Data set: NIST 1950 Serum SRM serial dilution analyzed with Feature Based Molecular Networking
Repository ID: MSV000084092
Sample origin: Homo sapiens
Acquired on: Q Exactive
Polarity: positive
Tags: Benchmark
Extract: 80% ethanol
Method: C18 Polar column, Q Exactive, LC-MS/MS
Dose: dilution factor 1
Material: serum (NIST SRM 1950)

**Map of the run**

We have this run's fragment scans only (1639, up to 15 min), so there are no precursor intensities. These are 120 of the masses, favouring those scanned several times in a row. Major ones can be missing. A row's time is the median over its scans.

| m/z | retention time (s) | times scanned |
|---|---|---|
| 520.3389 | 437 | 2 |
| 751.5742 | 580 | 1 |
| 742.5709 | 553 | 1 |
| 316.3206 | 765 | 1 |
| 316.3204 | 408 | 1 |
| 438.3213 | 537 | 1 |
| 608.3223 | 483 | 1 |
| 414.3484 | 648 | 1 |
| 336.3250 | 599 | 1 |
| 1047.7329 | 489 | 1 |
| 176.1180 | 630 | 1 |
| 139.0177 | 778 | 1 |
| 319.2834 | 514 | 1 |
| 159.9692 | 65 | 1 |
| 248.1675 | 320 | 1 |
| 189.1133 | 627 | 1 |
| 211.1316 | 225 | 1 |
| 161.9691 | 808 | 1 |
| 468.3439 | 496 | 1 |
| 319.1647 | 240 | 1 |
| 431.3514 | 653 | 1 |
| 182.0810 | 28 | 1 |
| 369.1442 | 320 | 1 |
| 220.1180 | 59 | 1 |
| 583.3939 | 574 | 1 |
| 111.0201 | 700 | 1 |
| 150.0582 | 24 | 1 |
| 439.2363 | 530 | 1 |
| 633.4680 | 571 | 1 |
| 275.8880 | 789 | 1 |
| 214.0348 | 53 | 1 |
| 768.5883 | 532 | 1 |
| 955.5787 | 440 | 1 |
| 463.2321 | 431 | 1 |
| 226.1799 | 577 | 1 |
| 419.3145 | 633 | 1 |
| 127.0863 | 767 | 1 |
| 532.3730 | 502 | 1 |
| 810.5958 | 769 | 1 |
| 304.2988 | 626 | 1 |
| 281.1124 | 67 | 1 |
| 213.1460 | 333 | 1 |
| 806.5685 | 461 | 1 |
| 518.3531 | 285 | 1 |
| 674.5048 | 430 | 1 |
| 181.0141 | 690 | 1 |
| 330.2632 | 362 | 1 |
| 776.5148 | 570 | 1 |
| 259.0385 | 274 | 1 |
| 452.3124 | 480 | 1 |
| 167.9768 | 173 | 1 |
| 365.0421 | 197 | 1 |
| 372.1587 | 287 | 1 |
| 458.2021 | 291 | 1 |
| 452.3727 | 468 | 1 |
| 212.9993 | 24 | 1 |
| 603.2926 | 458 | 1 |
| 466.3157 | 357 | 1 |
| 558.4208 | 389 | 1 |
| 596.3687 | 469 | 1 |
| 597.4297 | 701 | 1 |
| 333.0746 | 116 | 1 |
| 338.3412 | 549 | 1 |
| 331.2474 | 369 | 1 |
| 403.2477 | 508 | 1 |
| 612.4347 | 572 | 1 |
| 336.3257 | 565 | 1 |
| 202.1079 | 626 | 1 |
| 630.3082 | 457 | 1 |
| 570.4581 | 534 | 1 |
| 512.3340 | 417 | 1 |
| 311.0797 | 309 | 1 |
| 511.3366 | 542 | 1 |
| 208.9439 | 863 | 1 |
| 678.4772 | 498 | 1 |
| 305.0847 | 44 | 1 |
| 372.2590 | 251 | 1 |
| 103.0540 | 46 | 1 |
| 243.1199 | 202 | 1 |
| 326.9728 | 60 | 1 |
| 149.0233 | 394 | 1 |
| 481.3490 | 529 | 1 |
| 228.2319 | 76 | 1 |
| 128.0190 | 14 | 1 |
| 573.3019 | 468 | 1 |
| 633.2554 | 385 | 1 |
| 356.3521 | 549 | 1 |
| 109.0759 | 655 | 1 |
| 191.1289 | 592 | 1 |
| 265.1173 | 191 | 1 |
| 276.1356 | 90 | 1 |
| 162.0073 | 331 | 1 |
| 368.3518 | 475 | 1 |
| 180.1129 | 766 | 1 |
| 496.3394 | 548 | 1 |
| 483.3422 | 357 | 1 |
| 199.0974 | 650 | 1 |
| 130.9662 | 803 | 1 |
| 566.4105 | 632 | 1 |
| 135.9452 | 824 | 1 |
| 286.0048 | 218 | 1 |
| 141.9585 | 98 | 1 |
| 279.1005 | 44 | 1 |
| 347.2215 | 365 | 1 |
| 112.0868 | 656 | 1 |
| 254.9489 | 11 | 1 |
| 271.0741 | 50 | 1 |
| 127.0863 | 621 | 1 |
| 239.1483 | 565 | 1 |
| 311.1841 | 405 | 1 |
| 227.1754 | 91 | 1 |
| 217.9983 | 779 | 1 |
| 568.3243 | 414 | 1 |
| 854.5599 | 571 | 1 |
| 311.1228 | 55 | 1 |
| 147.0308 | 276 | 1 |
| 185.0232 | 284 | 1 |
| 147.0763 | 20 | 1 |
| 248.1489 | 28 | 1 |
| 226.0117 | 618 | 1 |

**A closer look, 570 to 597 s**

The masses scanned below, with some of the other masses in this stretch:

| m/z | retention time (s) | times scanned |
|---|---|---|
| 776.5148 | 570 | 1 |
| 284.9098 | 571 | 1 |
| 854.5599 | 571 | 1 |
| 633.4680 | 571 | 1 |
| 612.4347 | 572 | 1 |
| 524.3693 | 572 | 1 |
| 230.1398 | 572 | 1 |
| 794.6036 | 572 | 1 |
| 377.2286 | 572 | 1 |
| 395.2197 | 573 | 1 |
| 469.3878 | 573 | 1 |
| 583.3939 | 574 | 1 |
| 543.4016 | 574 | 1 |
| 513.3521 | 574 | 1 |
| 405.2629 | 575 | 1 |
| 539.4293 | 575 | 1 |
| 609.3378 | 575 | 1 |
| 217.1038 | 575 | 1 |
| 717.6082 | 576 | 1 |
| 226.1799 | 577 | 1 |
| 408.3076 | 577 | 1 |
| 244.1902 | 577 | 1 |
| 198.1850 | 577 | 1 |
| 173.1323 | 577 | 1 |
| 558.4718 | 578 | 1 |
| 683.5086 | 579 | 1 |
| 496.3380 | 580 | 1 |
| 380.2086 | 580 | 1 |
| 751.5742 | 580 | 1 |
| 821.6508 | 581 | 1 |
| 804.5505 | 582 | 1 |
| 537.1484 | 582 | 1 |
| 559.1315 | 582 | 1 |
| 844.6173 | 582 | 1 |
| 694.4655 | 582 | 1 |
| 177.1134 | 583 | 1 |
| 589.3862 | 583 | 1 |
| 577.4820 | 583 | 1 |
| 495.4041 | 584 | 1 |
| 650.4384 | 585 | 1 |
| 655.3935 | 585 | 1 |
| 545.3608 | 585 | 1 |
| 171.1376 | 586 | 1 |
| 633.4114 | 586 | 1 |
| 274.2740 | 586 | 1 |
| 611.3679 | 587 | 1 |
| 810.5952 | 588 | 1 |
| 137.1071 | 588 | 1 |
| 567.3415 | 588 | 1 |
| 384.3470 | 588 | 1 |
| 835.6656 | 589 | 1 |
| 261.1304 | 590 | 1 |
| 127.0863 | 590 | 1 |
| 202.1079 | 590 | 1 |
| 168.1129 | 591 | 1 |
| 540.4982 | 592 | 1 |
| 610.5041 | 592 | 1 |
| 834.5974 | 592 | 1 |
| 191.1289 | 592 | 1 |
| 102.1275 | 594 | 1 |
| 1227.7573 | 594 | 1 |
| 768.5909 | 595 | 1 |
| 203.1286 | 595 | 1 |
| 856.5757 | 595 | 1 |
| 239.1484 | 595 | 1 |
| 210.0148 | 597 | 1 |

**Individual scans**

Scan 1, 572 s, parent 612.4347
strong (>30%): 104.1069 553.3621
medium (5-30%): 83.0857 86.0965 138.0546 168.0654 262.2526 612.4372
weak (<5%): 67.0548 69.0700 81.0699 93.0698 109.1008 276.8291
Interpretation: Neutral losses: C3H9N to 553.3621. Fragments with one fitting formula: 168.0654 C8H10NO3+, 138.0546 C7H8NO2+, 104.1069 C5H14NO+, 86.0965 C5H12N+, 83.0857 C6H11+. Possible markers: 104.1069 (choline), 86.0965 (leucine or isoleucine immonium). Formula: undetermined. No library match.

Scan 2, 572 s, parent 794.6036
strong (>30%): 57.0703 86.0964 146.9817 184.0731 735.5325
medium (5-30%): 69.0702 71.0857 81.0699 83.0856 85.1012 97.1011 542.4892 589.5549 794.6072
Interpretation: Neutral losses: C3H9N to 735.5325. Fragments with one fitting formula: 86.0964 C5H12N+, 85.1012 C6H13+, 71.0857 C5H11+, 69.0702 C5H9+, 57.0703 C4H9+. Formula: undetermined. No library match. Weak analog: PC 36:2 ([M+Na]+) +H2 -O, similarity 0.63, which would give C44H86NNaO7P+.

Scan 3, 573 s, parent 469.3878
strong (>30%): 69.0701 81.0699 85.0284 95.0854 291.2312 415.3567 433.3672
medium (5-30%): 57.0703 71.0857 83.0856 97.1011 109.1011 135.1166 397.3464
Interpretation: Neutral losses: 2 H2O to 433.3672, 3 H2O to 415.3567. Fragments with one fitting formula: 97.1011 C7H13+, 95.0854 C7H11+, 85.0284 C4H5O2+, 81.0699 C6H9+, 69.0701 C5H9+. Ranked ion formulas (unconfirmed): C28H53O5+, score 0.90. The first would be C28H52O5 as [M+H]+. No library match.

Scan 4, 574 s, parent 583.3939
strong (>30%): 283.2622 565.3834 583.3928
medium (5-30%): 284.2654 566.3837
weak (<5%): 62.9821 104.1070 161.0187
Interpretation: Neutral losses: H2O to 565.3834. Ranked ion formulas (unconfirmed): C31H55N2O8+, score 0.83. The first would be C31H54N2O8 as [M+H]+. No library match.

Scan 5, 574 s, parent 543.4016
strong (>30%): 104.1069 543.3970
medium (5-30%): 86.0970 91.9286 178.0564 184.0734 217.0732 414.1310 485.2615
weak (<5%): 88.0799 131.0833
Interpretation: Fragments with one fitting formula: 104.1069 C5H14NO+, 86.0970 C5H12N+. Possible markers: 104.1069 (choline). Formula: undetermined. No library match.

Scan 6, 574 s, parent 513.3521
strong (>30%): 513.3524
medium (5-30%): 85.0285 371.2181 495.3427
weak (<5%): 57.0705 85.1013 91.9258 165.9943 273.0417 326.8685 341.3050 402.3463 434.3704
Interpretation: Neutral losses: H2O to 495.3427. Fragments with one fitting formula: 85.1013 C6H13+, 85.0285 C4H5O2+, 57.0705 C4H9+. Ranked ion formulas (unconfirmed): C27H49N2O7+, score 0.80. The first would be C27H48N2O7 as [M+H]+. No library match.

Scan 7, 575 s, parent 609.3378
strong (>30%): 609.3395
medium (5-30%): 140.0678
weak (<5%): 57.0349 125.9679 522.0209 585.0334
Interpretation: Ion formula probably C34H50NaO8+. Another ion of the same compound would help confirm this.

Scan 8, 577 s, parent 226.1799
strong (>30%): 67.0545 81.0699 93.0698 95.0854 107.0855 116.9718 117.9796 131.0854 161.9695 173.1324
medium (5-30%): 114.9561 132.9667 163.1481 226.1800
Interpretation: Ion formula probably C13H24NO2+.

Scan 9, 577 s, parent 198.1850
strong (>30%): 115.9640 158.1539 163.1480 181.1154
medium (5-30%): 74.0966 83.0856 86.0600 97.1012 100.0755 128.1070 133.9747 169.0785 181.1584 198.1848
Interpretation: Neutral losses: NH3 to 181.1584, H2O + NH3 to 163.1480. The ion is C12H24NO+. May be an in-source fragment.

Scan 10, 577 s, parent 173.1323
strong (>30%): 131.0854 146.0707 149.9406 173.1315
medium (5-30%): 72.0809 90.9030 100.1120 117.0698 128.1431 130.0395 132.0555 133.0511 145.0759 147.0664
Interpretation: Neutral losses: C3H6 to 131.0854, C4H8 to 117.0698. Fragments with one fitting formula: 131.0854 C10H11+, 117.0698 C9H9+. Formula: undetermined. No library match.

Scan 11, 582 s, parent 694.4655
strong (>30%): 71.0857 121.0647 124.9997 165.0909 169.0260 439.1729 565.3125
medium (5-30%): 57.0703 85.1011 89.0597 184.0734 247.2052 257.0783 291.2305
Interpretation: Ion C35H69NO10P+, likely [M+NH4]+ of C35H65O10P; structure open.

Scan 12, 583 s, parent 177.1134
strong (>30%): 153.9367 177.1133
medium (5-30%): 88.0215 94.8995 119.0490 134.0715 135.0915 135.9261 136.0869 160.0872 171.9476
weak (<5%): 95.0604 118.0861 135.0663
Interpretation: Neutral losses: NH3 to 160.0872. The ion is C9H13N4+. Another ion of the same compound would help confirm this.

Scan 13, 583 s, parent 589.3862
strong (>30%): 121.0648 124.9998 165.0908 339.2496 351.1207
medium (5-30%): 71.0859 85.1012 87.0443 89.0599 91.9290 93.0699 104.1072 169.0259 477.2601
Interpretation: Ion C31H58O8P+, likely [M+H]+ of C31H57O8P; structure open.

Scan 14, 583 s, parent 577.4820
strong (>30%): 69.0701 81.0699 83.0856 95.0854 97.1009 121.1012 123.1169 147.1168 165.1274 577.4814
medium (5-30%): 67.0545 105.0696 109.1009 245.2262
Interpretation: Ion formula probably C36H65O5+. This spectrum alone may not be enough to confirm it.

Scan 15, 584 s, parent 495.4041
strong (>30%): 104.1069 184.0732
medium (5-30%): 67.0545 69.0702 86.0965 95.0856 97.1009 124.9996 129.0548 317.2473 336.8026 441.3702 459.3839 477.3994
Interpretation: Fragments with one fitting formula: 129.0548 C6H9O3+, 104.1069 C5H14NO+, 95.0856 C7H11+, 86.0965 C5H12N+, 67.0545 C5H7+. Possible markers: 104.1069 (choline). Formula: undetermined. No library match.

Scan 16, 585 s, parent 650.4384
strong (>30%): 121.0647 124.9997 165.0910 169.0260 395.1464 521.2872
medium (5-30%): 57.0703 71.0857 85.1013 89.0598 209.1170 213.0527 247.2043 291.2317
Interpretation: Ion C33H65NO9P+, likely [M+NH4]+ of C33H61O9P; structure open.

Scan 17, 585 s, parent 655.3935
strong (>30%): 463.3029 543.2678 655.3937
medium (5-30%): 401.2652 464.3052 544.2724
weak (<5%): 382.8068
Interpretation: Comes out with scan 16, and together they fit one molecule, C33H61O9P, as [M+NH4]+ there and [M+Na]+ here. So this ion is probably C33H61NaO9P+.

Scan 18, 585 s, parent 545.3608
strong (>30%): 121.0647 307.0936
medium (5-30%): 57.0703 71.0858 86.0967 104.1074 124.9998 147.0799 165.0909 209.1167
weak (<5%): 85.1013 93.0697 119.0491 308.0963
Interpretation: Ion C29H54O7P+, likely [M+H]+ of C29H53O7P; structure open.

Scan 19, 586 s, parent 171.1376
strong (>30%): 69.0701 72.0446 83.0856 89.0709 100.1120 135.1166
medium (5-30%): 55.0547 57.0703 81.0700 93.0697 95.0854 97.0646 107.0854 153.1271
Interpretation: Neutral losses: H2O to 153.1271, 2 H2O to 135.1166. The ion is C10H19O2+.

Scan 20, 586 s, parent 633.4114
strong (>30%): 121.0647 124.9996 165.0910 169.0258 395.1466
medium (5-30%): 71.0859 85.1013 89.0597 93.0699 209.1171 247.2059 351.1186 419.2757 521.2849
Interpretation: Comes out with scan 16, and the two masses fit one molecule, C33H61O9P, as [M+NH4]+ there and [M+H]+ here. The ion is then C33H62O9P+.

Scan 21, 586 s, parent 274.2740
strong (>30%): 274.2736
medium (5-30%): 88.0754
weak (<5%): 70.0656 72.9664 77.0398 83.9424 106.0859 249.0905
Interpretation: The ion is C16H36NO2+.

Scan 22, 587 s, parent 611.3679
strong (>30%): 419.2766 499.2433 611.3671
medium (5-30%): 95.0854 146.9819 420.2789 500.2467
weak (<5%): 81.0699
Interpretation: Appears at about the same time as scan 13, and the two masses fit one molecule, C31H57O8P, as [M+H]+ there and [M+Na]+ here. The ion is then C31H57NaO8P+.

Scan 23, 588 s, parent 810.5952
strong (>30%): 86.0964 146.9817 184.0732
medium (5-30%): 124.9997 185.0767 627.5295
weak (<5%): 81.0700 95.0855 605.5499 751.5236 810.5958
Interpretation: Ion C46H85NO8P+, likely [M+H]+ of C46H84NO8P; structure open. Likely class: Glycerophospholipids.

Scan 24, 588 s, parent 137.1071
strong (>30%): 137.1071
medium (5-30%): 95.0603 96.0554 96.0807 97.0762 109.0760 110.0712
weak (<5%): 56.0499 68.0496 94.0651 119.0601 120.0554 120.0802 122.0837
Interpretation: The ion is C8H13N2+.

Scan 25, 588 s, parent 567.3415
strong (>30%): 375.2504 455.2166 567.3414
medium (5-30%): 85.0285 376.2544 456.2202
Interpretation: Comes out with scan 18, and together they fit one molecule, C29H53O7P, as [M+H]+ there and [M+Na]+ here. So this ion is probably C29H53NaO7P+.

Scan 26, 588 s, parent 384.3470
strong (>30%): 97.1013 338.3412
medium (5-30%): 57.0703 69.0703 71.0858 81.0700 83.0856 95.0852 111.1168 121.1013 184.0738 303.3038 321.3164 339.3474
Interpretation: Ion C23H46NO3+, likely [M+H]+ of C23H45NO3; structure open.
Chance of each structure for C23H45NO3 [M+H]+: 23-amino-23-oxotricosanoic acid, NC(=O)CCCCCCCCCCCCCCCCCCCCCC(=O)O, p=14%; other, p=86%

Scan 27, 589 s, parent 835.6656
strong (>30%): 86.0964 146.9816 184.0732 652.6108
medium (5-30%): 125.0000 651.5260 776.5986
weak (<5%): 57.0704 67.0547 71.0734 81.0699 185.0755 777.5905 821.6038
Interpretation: The ion is C47H93N2NaO6P+. Likely class: Sphingolipids.

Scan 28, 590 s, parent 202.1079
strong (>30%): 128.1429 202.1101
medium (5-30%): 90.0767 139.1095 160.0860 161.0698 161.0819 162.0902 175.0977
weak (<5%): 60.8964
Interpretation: Neutral losses: HCN to 175.0977. Fragments with one fitting formula: 161.0819 C8H9N4+. Formula: undetermined. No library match.

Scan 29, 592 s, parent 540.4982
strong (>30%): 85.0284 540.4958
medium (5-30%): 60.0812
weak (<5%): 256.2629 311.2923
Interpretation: Level 3: CAR 26:0 | C33H65NO4 | [M+H]+.

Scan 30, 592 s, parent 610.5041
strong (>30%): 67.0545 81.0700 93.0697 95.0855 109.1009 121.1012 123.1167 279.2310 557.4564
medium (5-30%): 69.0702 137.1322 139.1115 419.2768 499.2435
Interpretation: Tentatively the lipid FA 36:4;O4 (C36H64O6, [M+NH4]+).

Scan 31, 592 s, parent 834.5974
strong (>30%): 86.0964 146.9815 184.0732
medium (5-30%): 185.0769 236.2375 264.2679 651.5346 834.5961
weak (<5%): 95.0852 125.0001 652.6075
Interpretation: Ion formula probably C46H86NNaO8P+. Likely class: Glycerophospholipids.

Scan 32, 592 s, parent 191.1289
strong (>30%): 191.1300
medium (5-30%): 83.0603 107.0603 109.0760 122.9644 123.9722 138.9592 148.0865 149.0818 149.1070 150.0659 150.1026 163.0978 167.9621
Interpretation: Neutral losses: C2H4 to 163.0978, C3H6 to 149.0818. The ion is C10H15N4+. Another ion of the same compound would help confirm this.

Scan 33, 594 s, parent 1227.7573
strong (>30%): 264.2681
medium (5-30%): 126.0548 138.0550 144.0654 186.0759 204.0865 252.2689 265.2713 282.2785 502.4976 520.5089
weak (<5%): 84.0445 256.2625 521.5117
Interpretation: Ion C60H111N2O23+, likely [M+H]+ of C60H110N2O23; structure open. Likely class: Sphingolipids.
Chance of each structure for C60H110N2O23 [M+H]+: Gb4Cer d18:1/16:0, CCCCCCCCCCCCCC=CC(O)C(COC1OC(CO)C(OC2OC(CO)C(OC3OC(CO)C(O)C(OC4OC(CO)C(O)C(O)C4NC(C)=O)C3O)C(O)C2O)C(O)C1O)NC(=O)CCCCCCCCCCCCCCC, p=22%; iGb4Cer d18:1/16:0, CCCCCCCCCCCCCC=CC(O)C(COC1OC(CO)C(OC2OC(CO)C(O)C(OC3OC(CO)C(O)C(OC4OC(CO)C(O)C(O)C4NC(C)=O)C3O)C2O)C(O)C1O)NC(=O)CCCCCCCCCCCCCCC, p=4%; CCCCCCCCCCCCCC=CC(O)C(COC1OC(CO)C(OC2OC(CO)C(OC3OC(CO)C(O)C(O)C3NC(C)=O)C(OC3OC(CO)C(O)C(O)C3O)C2O)C(O)C1O)NC(=O)CCCCCCCCCCCCCCC, p=4%; CCCCCCCCCCCCCC=CC(O)C(COC1OC(CO)C(OC2OC(COC3OC(CO)C(O)C(O)C3NC(C)=O)C(O)C(OC3OC(CO)C(O)C(O)C3O)C2O)C(O)C1O)NC(=O)CCCCCCCCCCCCCCC, p=4%; other, p=66%

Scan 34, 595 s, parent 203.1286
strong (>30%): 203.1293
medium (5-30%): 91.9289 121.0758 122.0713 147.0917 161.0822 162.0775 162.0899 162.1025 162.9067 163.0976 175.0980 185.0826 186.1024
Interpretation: Ion formula probably C11H15N4+.

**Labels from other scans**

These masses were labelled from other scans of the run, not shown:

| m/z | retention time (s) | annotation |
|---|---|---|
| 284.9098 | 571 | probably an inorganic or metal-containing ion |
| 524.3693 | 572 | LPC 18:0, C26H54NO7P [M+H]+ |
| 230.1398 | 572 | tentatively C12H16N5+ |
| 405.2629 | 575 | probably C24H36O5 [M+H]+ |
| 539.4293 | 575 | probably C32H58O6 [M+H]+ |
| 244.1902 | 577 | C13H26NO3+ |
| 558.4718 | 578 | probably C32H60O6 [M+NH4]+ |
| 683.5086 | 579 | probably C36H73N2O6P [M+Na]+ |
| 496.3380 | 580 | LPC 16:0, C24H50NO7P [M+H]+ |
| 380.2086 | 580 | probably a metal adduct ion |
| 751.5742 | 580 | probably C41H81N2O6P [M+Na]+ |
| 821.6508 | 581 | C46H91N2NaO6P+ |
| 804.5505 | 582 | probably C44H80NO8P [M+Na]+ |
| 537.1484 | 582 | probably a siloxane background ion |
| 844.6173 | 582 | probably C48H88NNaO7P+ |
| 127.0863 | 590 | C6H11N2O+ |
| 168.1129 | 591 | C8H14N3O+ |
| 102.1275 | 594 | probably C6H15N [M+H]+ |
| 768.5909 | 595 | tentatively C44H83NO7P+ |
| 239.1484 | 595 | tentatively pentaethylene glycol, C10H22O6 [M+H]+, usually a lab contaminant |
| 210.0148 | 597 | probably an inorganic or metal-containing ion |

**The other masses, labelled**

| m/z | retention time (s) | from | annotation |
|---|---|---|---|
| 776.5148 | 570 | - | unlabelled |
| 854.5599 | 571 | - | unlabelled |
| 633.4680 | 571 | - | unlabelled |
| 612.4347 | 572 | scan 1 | unlabelled |
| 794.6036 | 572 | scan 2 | unlabelled |
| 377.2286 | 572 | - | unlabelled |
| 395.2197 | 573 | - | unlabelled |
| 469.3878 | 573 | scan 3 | unlabelled |
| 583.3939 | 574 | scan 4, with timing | probably [M+2Na-H]+ of the molecule that gives 539.4293 (C32H58O6) |
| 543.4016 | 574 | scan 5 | unlabelled |
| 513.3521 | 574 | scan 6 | unlabelled |
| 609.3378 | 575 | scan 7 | tentatively C34H50NaO8+ |
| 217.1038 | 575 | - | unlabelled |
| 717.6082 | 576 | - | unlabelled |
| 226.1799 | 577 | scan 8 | tentatively C13H24NO2+ |
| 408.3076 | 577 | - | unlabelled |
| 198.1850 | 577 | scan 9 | C12H24NO+ |
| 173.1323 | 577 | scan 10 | unlabelled |
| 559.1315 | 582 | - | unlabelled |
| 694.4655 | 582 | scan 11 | probably C35H65O10P [M+NH4]+ |
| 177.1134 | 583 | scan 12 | probably C9H13N4+ |
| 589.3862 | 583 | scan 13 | probably C31H57O8P [M+H]+ |
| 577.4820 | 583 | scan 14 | tentatively C36H65O5+ |
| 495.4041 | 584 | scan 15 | unlabelled |
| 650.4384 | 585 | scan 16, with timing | probably [M+NH4]+ of the molecule that gives 633.4114 (C33H61O9P) |
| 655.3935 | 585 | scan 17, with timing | probably [M+Na]+ of the molecule that gives 633.4114 (C33H61O9P) |
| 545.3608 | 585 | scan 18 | probably C29H53O7P [M+H]+ |
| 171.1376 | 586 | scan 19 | probably C10H19O2+ |
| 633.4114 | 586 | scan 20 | probably C33H61O9P [M+H]+ |
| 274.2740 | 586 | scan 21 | C16H36NO2+ |
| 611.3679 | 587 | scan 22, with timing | probably [M+Na]+ of the molecule that gives 589.3862 (C31H57O8P) |
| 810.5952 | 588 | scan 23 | probably C46H84NO8P [M+H]+ |
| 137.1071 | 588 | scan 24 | C8H13N2+ |
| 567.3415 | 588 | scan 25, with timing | probably [M+Na]+ of the molecule that gives 545.3608 (C29H53O7P) |
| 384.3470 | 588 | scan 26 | probably C23H45NO3 [M+H]+ |
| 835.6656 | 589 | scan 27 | C47H93N2NaO6P+ |
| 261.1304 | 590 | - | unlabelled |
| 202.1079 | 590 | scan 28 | unlabelled |
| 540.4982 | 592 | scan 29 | CAR 26:0, C33H65NO4 [M+H]+ |
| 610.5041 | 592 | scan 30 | tentatively FA 36:4;O4, C36H64O6 [M+NH4]+ |
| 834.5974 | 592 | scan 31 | tentatively C46H86NNaO8P+ |
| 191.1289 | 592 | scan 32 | probably C10H15N4+ |
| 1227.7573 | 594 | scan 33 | probably C60H110N2O23 [M+H]+ |
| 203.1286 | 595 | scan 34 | tentatively C11H15N4+ |
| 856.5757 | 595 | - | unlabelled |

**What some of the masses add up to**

- At 575 s, 2 masses probably come from one molecule, C32H58O6: 539.4293 [M+H]+ and 583.3939 [M+2Na-H]+.
- At 583 s, 2 masses probably come from one molecule, C31H57O8P: 589.3862 [M+H]+ and 611.3679 [M+Na]+.
- At 585 s, 2 masses probably come from one molecule, C29H53O7P: 545.3608 [M+H]+ and 567.3415 [M+Na]+.
- At 586 s, 3 masses probably come from one molecule, C33H61O9P: 633.4114 [M+H]+, 655.3935 [M+Na]+ and 650.4384 [M+NH4]+.